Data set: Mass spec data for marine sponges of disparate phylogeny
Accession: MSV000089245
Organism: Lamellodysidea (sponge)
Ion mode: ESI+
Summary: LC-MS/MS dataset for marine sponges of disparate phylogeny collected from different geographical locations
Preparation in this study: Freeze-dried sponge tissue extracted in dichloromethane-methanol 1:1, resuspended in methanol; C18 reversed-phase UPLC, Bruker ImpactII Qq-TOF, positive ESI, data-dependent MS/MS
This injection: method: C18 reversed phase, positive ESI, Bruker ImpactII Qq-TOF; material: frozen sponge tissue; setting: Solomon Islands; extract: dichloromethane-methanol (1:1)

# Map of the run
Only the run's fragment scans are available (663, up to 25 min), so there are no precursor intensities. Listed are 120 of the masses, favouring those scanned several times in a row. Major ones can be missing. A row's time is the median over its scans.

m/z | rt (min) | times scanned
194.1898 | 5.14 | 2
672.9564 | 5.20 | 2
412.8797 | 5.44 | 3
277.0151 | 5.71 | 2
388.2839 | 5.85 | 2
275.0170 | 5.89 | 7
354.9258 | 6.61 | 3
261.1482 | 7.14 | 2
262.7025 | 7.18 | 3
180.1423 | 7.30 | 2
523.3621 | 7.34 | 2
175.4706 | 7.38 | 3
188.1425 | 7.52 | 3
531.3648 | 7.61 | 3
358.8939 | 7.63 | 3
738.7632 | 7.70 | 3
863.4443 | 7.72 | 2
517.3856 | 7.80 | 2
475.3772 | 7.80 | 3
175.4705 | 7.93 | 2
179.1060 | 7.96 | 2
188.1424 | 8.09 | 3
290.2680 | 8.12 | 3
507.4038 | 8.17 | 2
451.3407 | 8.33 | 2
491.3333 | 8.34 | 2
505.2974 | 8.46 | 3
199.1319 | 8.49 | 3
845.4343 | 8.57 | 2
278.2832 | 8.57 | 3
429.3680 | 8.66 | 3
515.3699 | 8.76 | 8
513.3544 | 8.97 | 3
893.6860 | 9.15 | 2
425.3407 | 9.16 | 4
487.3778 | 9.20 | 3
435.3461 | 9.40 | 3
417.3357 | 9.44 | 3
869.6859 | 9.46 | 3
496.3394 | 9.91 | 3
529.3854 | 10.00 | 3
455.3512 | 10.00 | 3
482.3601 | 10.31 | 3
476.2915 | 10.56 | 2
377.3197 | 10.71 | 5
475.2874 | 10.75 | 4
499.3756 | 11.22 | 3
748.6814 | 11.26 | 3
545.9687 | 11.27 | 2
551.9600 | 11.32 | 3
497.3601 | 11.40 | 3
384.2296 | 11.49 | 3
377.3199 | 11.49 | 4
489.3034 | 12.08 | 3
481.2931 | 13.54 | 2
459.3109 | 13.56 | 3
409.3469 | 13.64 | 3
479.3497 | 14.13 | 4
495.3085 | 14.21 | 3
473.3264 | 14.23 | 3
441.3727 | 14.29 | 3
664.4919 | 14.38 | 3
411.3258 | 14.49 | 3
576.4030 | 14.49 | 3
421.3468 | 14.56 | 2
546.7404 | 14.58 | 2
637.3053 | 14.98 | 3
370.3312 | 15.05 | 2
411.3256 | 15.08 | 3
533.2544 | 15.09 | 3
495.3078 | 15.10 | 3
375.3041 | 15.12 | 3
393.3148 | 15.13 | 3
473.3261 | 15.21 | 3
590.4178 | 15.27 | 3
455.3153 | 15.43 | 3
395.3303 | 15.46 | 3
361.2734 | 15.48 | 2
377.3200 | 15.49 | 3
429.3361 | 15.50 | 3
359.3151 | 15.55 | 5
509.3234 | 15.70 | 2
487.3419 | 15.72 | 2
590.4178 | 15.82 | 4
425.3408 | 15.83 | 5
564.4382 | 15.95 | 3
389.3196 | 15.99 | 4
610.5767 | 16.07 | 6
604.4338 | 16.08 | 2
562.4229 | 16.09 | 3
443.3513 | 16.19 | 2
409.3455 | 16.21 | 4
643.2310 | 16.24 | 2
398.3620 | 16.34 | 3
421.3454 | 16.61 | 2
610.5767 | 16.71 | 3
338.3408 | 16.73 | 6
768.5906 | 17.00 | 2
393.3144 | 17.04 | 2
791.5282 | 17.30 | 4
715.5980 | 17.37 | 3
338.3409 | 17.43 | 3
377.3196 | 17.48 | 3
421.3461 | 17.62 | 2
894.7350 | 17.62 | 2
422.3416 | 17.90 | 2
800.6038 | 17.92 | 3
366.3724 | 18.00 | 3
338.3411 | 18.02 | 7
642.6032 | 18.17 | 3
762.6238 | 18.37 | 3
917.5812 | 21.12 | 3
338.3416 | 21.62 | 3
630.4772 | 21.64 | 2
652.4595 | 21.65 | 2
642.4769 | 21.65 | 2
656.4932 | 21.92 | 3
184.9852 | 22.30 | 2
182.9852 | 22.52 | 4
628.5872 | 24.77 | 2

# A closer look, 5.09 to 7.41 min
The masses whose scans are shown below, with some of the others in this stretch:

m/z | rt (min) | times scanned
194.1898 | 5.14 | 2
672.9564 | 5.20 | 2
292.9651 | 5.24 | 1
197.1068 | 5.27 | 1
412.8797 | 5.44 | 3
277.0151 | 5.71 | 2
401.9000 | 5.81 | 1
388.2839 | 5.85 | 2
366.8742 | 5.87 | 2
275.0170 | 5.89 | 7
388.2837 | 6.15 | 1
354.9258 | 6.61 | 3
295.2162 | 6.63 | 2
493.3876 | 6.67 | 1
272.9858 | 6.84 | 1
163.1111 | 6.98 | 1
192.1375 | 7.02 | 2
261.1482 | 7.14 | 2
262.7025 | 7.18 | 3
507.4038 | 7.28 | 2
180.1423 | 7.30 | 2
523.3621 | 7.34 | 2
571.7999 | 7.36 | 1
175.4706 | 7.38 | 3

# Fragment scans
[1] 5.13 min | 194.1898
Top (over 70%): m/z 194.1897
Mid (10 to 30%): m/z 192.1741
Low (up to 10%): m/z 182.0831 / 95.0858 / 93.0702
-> The ion is C13H24N+.

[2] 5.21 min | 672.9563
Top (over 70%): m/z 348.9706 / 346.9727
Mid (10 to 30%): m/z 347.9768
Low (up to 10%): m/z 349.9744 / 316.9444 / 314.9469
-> Likely inorganic or metal-containing ion.

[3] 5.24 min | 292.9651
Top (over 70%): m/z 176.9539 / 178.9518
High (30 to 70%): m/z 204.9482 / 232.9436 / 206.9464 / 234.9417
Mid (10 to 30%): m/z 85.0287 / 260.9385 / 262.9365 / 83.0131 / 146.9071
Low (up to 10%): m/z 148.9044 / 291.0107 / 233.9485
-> Likely inorganic or metal-containing ion.

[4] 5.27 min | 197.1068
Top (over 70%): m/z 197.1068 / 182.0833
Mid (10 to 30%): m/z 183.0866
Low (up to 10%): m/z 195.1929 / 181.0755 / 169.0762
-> C13H13N2+; most likely C13H12N2 as [M+H]+. No structure assigned.
Fragment ions: 197.1068 = precursor | 182.0833 = C12H10N2+• | 181.0755 = C12H9N2+ loss of CH4 | 169.0762 = C11H9N2+ loss of C2H4
Chance of each structure for C13H12N2 [M+H]+: Ethylbeta-carboline, CCc1nccc2c1[nH]c1ccccc12, p=13% | none of these, p=87%

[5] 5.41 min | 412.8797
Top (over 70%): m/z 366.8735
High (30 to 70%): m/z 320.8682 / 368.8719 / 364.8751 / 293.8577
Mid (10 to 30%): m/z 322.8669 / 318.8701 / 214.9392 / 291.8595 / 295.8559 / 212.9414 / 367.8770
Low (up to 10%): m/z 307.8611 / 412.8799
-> Likely inorganic or metal-containing ion.

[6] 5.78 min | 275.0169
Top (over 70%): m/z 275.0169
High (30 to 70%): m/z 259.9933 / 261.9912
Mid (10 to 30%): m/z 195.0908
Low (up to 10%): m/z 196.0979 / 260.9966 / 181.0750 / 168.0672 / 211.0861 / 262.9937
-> C13H12BrN2+; most likely C13H11BrN2 as [M+H]+. No structure assigned. Likely class: Harmala alkaloids.
Fragment ions: 275.0169 = precursor | 259.9933 = C12H9BrN2+• | 195.0908 = C13H11N2+ loss of HBr | 181.0750 = C12H9N2+ loss of CH3Br
Chance of each structure for C13H11BrN2 [M+H]+: 7-bromo-1-ethyl-9H-pyrido[3,4-b]indole, CCc1nccc2c1[nH]c1cc(Br)ccc12, p=20% | CCc1nccc2c1[nH]c1ccc(Br)cc12, p=15% | none of these, p=65%

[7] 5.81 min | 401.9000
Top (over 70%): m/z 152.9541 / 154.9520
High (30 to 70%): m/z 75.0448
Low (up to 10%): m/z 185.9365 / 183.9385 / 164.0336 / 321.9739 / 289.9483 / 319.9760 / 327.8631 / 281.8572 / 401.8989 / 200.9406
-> Likely inorganic or metal-containing ion.

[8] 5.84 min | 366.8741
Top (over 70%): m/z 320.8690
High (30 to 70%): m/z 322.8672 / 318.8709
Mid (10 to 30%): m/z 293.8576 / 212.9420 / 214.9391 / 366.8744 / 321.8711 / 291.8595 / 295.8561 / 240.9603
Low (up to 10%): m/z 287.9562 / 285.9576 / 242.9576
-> Losses from the precursor: CH2O2 to 320.8690, CH4S to 318.8709.

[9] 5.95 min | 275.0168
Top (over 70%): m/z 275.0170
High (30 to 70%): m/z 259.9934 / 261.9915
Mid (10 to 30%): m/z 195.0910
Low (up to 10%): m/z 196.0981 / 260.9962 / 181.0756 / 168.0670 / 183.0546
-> C13H12BrN2+; most likely C13H11BrN2 as [M+H]+. No structure assigned. Likely class: Harmala alkaloids.
Fragment ions: 275.0170 = precursor | 259.9934 = C12H9BrN2+• | 195.0910 = C13H11N2+ loss of HBr | 181.0756 = C12H9N2+ loss of CH3Br
Chance of each structure for C13H11BrN2 [M+H]+: 7-bromo-1-ethyl-9H-pyrido[3,4-b]indole, CCc1nccc2c1[nH]c1cc(Br)ccc12, p=20% | CCc1nccc2c1[nH]c1ccc(Br)cc12, p=15% | none of these, p=65%

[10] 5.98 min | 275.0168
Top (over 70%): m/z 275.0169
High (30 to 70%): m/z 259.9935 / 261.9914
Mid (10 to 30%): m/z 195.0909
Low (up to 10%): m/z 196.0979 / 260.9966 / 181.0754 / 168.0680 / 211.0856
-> C13H12BrN2+; most likely C13H11BrN2 as [M+H]+. No structure assigned.
Fragment ions: 275.0169 = precursor | 259.9935 = C12H9BrN2+• | 195.0909 = C13H11N2+ loss of HBr | 181.0754 = C12H9N2+ loss of CH3Br
Chance of each structure for C13H11BrN2 [M+H]+: 7-bromo-1-ethyl-9H-pyrido[3,4-b]indole, CCc1nccc2c1[nH]c1cc(Br)ccc12, p=20% | CCc1nccc2c1[nH]c1ccc(Br)cc12, p=15% | none of these, p=65%

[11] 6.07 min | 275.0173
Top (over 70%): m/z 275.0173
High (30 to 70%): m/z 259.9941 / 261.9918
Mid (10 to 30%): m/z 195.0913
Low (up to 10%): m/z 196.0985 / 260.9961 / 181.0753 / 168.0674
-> C13H12BrN2+; most likely C13H11BrN2 as [M+H]+. No structure assigned. Likely class: Harmala alkaloids.
Fragment ions: 275.0173 = precursor | 259.9941 = C12H9BrN2+• | 196.0985 = C13H12N2+• | 195.0913 = C13H11N2+ loss of HBr | 181.0753 = C12H9N2+ loss of CH3Br
Chance of each structure for C13H11BrN2 [M+H]+: 7-bromo-1-ethyl-9H-pyrido[3,4-b]indole, CCc1nccc2c1[nH]c1cc(Br)ccc12, p=20% | CCc1nccc2c1[nH]c1ccc(Br)cc12, p=15% | none of these, p=65%

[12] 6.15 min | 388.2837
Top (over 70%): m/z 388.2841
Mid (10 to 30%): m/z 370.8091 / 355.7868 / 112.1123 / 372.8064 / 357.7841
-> Ion formula probably C24H38NO3+.

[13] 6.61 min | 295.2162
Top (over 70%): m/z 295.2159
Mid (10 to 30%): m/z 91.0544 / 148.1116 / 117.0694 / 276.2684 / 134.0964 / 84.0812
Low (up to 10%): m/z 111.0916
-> The ion is C20H27N2+.
Fragment ions: 295.2159 = precursor | 148.1116 = C10H14N+ | 134.0964 = C9H12N+ | 117.0694 = C9H9+ | 111.0916 = C6H11N2+ | 91.0544 = C7H7+ | 84.0812 = C5H10N+

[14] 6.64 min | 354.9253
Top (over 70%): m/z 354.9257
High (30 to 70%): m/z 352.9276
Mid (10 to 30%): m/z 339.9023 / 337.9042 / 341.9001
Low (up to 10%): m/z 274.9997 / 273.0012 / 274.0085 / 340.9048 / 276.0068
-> Likely inorganic or metal-containing ion.

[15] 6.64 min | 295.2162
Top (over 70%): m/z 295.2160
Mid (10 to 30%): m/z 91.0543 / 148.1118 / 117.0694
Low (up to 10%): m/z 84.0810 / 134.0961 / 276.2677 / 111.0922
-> The ion is C20H27N2+.
Fragment ions: 295.2160 = precursor | 148.1118 = C10H14N+ | 134.0961 = C9H12N+ | 117.0694 = C9H9+ | 111.0922 = C6H11N2+ | 91.0543 = C7H7+ | 84.0810 = C5H10N+

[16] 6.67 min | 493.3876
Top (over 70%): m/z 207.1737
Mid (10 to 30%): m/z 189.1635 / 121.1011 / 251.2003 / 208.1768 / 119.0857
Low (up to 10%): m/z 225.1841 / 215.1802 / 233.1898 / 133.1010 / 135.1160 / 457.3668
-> C30H53O5+; most likely C30H52O5 as [M+H]+. No structure assigned.
Fragment ions: 457.3668 = C30H49O3+ loss of 2 H2O | 251.2003 = C16H27O2+ | 233.1898 = C16H25O+ | 225.1841 = C14H25O2+ | 215.1802 = C16H23+ | 207.1737 = C14H23O+ | 189.1635 = C14H21+ | 135.1160 = C10H15+ | 133.1010 = C10H13+ | 121.1011 = C9H13+ | 119.0857 = C9H11+
Chance of each structure for C30H52O5 [M+H]+: CC1(O)CCC2C1CC1OC1(C)C(CCC1C(C)(O)CCC3OC(C)(C)C(O)CCC31C)C2(C)C, p=5% | 28-hydroxysipholenol A, CC1(O)CCC2C1CC=C(CO)C(CCC1C(C)(O)CCC3OC(C)(C)C(O)CCC31C)C2(C)C, p=5% | CC1=CCC2C(C1CC(O)C1C(C)(O)CCC3OC(C)(C)C(O)CCC31C)C(C)(C)CCC2(C)O (in silico), p=3% | none of these, p=87%

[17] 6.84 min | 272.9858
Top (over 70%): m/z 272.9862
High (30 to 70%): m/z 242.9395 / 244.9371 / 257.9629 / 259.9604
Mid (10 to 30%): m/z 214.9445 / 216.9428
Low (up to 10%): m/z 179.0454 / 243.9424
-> Likely inorganic or metal-containing ion.

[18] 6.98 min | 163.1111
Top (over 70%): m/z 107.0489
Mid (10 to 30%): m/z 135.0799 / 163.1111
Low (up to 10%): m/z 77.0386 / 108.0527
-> The ion is C11H15O+.
Fragment ions: 163.1111 = precursor | 135.0799 = C9H11O+ loss of C2H4 | 107.0489 = C7H7O+ loss of C4H8 | 77.0386 = C6H5+ loss of C5H10O
Chance of each structure for C11H16O2 [M+H-H2O]+: 1-(4-ethoxyphenyl)propan-1-ol, CCOc1ccc(C(O)CC)cc1, p=18% | none of these, p=82%

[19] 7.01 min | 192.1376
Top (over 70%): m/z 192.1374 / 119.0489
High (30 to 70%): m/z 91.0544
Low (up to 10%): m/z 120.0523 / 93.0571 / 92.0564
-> The ion is C12H18NO+. Likely class: Benzene and substituted derivatives.
Fragment ions: 192.1374 = precursor | 119.0489 = C8H7O+ loss of C4H11N | 91.0544 = C7H7+

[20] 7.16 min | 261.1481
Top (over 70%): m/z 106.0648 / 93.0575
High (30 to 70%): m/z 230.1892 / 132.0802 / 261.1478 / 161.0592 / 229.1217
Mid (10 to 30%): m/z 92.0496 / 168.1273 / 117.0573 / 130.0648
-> Ion formula probably C16H21O3+. Another ion of the same compound would help confirm this. Much of the strong signal is not assigned to this ion.

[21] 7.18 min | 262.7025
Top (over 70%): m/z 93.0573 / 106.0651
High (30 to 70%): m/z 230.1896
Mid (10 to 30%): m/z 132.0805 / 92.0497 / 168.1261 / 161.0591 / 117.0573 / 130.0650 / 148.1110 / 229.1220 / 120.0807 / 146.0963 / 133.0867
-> No annotation.

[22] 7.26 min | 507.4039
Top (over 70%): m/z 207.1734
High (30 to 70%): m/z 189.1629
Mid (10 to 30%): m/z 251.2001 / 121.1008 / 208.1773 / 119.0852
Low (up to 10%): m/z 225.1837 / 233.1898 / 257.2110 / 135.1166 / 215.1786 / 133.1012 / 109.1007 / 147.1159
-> Ion formula probably C31H55O5+.
Fragment ions: 257.2110 = C15H29O3+ | 251.2001 = C16H27O2+ | 233.1898 = C16H25O+ | 225.1837 = C14H25O2+ | 215.1786 = C16H23+ | 207.1734 = C14H23O+ | 189.1629 = C14H21+ | 147.1159 = C11H15+ | 135.1166 = C10H15+ | 133.1012 = C10H13+ | 121.1008 = C9H13+ | 119.0852 = C9H11+ | 109.1007 = C8H13+

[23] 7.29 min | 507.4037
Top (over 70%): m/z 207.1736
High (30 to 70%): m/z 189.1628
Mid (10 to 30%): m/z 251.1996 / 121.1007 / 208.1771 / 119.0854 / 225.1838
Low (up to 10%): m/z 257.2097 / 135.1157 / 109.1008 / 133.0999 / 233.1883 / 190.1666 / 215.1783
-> Ion formula probably C31H55O5+.
Fragment ions: 257.2097 = C15H29O3+ | 251.1996 = C16H27O2+ | 225.1838 = C14H25O2+ | 215.1783 = C16H23+ | 207.1736 = C14H23O+ | 189.1628 = C14H21+ | 135.1157 = C10H15+ | 121.1007 = C9H13+ | 119.0854 = C9H11+ | 109.1008 = C8H13+

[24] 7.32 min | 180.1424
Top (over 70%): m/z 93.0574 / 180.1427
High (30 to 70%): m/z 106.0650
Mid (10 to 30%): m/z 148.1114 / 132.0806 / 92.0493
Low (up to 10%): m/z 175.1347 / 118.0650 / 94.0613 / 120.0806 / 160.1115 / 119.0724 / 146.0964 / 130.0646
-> No confident match or formula.

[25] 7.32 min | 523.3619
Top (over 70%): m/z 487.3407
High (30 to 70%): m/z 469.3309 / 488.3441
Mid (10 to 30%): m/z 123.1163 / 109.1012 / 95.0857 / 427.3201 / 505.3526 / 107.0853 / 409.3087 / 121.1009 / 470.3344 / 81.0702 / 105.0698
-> The ion is C30H51O7+.
Fragment ions: 505.3526 = C30H49O6+ loss of H2O | 487.3407 = C30H47O5+ loss of 2 H2O | 469.3309 = C30H45O4+ loss of 3 H2O | 427.3201 = C28H43O3+ | 409.3087 = C28H41O2+ | 123.1163 = C9H15+ | 121.1009 = C9H13+ | 109.1012 = C8H13+ | 107.0853 = C8H11+ | 105.0698 = C8H9+ | 95.0857 = C7H11+ | 81.0702 = C6H9+

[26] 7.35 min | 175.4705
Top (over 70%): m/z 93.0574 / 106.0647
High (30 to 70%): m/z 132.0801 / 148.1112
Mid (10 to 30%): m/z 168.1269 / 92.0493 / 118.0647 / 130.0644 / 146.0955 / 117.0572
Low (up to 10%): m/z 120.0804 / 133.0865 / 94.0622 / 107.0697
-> Unassigned.

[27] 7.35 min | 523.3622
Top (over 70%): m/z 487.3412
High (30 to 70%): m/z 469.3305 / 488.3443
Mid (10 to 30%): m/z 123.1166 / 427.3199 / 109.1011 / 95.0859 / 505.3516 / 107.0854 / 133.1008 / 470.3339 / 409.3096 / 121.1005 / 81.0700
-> The ion is C30H51O7+.
Fragment ions: 505.3516 = C30H49O6+ loss of H2O | 487.3412 = C30H47O5+ loss of 2 H2O | 469.3305 = C30H45O4+ loss of 3 H2O | 427.3199 = C28H43O3+ | 409.3096 = C28H41O2+ | 133.1008 = C10H13+ | 123.1166 = C9H15+ | 121.1005 = C9H13+ | 109.1011 = C8H13+ | 107.0854 = C8H11+ | 95.0859 = C7H11+ | 81.0700 = C6H9+

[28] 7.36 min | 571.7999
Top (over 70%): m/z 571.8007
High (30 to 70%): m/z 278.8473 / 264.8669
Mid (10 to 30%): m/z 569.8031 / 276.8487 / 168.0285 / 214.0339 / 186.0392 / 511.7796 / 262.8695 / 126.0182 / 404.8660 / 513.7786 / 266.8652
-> Likely inorganic or metal-containing ion.

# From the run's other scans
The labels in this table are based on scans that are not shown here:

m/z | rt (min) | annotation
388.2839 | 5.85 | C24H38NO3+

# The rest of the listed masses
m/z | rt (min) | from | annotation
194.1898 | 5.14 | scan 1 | probably C13H24N+
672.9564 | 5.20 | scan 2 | probably an inorganic or metal-containing ion
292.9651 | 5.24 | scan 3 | probably an inorganic or metal-containing ion
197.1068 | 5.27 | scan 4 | probably C13H12N2 [M+H]+
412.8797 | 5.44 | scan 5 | probably an inorganic or metal-containing ion
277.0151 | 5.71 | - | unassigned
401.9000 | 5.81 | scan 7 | probably an inorganic or metal-containing ion
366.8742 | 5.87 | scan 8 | unassigned
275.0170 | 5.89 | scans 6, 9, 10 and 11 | probably C13H11BrN2 [M+H]+
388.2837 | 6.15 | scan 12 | tentatively C24H38NO3+
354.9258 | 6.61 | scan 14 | probably an inorganic or metal-containing ion
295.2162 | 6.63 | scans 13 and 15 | C20H27N2+
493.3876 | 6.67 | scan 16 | probably C30H52O5 [M+H]+
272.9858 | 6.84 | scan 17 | probably an inorganic or metal-containing ion
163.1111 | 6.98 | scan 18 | C11H15O+
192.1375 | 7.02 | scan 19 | C12H18NO+
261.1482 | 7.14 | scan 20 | tentatively C16H21O3+ (the spectrum may be mixed)
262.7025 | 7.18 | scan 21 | unassigned
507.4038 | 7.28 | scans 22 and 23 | tentatively C31H55O5+
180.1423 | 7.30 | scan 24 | unassigned
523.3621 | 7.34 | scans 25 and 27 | C30H51O7+
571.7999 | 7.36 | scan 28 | probably an inorganic or metal-containing ion
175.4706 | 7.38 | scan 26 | unassigned